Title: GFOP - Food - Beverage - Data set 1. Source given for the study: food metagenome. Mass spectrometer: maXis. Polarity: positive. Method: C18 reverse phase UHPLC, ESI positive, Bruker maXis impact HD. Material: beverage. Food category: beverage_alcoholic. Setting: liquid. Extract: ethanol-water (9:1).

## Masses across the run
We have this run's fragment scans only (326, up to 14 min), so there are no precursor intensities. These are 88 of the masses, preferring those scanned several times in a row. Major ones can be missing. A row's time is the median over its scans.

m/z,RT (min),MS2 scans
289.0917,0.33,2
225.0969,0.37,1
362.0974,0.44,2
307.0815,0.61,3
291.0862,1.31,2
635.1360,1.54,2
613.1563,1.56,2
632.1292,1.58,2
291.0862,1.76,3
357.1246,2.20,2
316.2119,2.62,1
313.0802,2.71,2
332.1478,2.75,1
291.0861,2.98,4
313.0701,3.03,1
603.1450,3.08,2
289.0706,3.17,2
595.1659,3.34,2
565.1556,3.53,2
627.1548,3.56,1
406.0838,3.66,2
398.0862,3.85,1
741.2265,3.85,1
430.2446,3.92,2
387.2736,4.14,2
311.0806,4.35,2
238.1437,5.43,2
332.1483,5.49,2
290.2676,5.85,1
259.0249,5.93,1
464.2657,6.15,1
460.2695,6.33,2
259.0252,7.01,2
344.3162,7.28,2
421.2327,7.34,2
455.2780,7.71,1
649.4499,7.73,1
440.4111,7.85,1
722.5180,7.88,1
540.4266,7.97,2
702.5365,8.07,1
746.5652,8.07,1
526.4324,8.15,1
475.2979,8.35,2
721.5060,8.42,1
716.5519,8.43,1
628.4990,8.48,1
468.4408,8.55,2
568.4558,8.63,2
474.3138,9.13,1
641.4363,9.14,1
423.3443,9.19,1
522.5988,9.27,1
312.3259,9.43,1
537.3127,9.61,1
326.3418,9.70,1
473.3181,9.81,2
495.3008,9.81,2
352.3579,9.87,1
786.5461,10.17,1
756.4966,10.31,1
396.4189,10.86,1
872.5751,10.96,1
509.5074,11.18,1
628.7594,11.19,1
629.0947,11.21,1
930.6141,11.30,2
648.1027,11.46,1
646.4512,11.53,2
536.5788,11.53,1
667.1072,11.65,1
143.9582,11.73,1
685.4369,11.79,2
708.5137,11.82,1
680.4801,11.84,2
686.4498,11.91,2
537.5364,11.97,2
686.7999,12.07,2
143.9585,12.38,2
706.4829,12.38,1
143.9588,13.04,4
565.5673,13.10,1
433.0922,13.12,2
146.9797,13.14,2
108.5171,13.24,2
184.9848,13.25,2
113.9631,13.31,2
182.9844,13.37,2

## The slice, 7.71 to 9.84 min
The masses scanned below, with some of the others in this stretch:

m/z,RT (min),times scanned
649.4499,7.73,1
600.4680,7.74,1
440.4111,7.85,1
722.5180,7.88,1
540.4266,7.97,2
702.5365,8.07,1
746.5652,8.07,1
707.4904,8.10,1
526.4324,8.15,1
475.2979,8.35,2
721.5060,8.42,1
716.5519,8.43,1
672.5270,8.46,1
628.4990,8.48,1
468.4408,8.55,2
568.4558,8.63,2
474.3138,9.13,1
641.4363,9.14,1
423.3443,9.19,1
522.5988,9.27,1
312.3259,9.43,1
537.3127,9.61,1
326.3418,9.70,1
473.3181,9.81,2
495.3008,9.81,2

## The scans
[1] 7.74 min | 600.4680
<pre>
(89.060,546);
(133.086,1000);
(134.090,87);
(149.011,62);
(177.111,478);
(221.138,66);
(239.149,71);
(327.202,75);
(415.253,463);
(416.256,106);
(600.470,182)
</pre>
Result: [M+NH4]+ of C30H62O10; probably Polidocanol, CCCCCCCCCCCCOCCOCCOCCOCCOCCOCCOCCOCCOCCO or a near isomer. Likely class: Organooxygen compounds.
Peak formulas, by exact mass:
  89.060 C4H9O2+
  133.086 C6H13O3+
  177.111 C8H17O4+
  221.138 C10H21O5+
  239.149 C10H23O6+
  415.253 C18H39O10+
  600.470 C30H66NO10+ (precursor)

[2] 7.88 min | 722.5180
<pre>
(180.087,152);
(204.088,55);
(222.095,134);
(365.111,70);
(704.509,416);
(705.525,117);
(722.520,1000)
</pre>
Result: No confident match or formula.

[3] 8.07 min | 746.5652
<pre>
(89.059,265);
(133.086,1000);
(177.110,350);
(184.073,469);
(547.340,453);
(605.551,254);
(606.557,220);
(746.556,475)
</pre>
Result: Small ions: 133.086 C6H13O3+, 89.059 C4H9O2+.

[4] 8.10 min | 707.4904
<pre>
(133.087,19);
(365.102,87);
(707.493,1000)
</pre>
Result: Best ion formula, uncertain: C35H72NaO12+. This ion alone may not settle the call.

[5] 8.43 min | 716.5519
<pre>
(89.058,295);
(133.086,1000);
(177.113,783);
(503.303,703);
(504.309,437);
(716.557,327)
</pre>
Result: Likely formula C36H74O12 ([M+NH4]+, ion C36H78NO12+). This scan alone may not settle the call.
Peak formulas, by exact mass:
  133.086 C6H13O3+
  503.303 C22H47O12+
  716.557 C36H78NO12+ (precursor)
Candidates for C36H74O12 [M+NH4]+, with the chance of each:
  CCCCCCCCCCCCCCOCCOCCOCCOCCOCCOCCOCCOCCOCCOCCOCCO 33%
  something else 67%

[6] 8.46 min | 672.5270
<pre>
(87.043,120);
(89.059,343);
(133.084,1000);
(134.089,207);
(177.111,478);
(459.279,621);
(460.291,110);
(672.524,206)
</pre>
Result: Likely formula C34H70O11 ([M+NH4]+, ion C34H74NO11+). Likely class: Organooxygen compounds. This scan alone may not settle the call.
Peak formulas, by exact mass:
  87.043 C4H7O2+
  89.059 C4H9O2+
  177.111 C8H17O4+
  459.279 C20H43O11+
  672.524 C34H74NO11+ (precursor)
Candidates for C34H70O11 [M+NH4]+, with the chance of each:
  CCCCCCCCCCCCCCOCCOCCOCCOCCOCCOCCOCCOCCOCCOCCO 35%
  something else 65%

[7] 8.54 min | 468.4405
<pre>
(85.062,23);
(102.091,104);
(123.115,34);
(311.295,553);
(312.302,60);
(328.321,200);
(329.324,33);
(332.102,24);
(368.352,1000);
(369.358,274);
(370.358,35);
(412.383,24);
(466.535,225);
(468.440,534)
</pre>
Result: [M+H]+ of C29H57NO3; a weak lead is CCCCCCCCCCCCCCCCCC(=O)OCCN1C(C)(C)CC(O)CC1(C)C or something close to it. Likely class: Fatty Acyls.
Peak formulas, by exact mass:
  102.091 C5H12NO+
  311.295 C20H39O2+
  328.321 C20H42NO2+
  368.352 C23H46NO2+
  468.440 C29H58NO3+ (precursor)

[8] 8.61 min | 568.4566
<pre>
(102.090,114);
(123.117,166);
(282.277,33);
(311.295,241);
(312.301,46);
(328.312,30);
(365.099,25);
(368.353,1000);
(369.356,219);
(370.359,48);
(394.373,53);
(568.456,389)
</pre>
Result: Best ion formula, uncertain: C33H62NO6+.

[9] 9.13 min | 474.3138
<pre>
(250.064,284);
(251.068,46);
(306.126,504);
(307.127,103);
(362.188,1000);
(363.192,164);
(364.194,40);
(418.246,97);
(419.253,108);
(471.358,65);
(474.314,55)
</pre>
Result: Best ion formula, uncertain: C28H45NO3P+. Likely class: Benzene and substituted derivatives.
Peak formulas, by exact mass:
  306.126 C16H21NO3P+
  362.188 C20H29NO3P+
  474.314 C28H45NO3P+ (precursor)
Candidates for C28H44NO3P [M+H]+, with the chance of each:
  CC(C)(C)c1ccc(OP(N)(=O)Oc2ccc(C(C)(C)C)cc2C(C)(C)C)c(C(C)(C)C)c1 (in silico) 18%
  something else 82%

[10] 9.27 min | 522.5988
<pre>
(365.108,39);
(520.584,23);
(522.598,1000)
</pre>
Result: Best ion formula, uncertain: C36H76N+. This scan alone may not settle the call.

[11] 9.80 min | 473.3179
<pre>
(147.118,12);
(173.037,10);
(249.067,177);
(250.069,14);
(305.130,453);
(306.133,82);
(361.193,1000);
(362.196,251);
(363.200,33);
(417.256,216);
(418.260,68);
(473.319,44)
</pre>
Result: Likely formula C29H45O3P ([M+H]+, ion C29H46O3P+).

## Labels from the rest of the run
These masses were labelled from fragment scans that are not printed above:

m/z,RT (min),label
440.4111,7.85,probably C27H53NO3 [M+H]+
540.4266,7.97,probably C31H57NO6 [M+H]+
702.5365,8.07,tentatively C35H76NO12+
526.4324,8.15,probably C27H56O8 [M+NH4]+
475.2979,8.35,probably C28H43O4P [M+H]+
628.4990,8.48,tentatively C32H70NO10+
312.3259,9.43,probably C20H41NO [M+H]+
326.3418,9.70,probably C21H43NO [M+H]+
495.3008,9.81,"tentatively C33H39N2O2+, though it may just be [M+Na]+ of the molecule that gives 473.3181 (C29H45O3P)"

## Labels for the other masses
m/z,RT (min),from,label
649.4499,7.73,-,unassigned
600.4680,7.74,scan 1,"likely Polidocanol or an isomer, C30H62O10 [M+NH4]+, usually a lab contaminant"
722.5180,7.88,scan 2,unassigned
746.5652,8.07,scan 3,unassigned
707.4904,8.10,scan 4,tentatively C35H72NaO12+
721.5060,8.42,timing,probably [M+Na]+ of the molecule that gives 716.5519 (C36H74O12)
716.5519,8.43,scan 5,probably C36H74O12 [M+NH4]+
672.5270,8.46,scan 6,probably C34H70O11 [M+NH4]+
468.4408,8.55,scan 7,"tentatively CCCCCCCCCCCCCCCCCC(=O)OCCN1C(C)(C)CC(O)CC1(C)C or an isomer, C29H57NO3 [M+H]+, usually a lab contaminant"
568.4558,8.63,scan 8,tentatively C33H62NO6+
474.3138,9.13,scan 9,tentatively C28H45NO3P+
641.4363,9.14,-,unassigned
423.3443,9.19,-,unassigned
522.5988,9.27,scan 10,tentatively C36H76N+
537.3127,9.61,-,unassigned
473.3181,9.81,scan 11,probably C29H45O3P [M+H]+

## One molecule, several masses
- At 8.43 min, 2 masses probably come from one molecule, C36H74O12: 716.5519 [M+NH4]+ and 721.5060 [M+Na]+.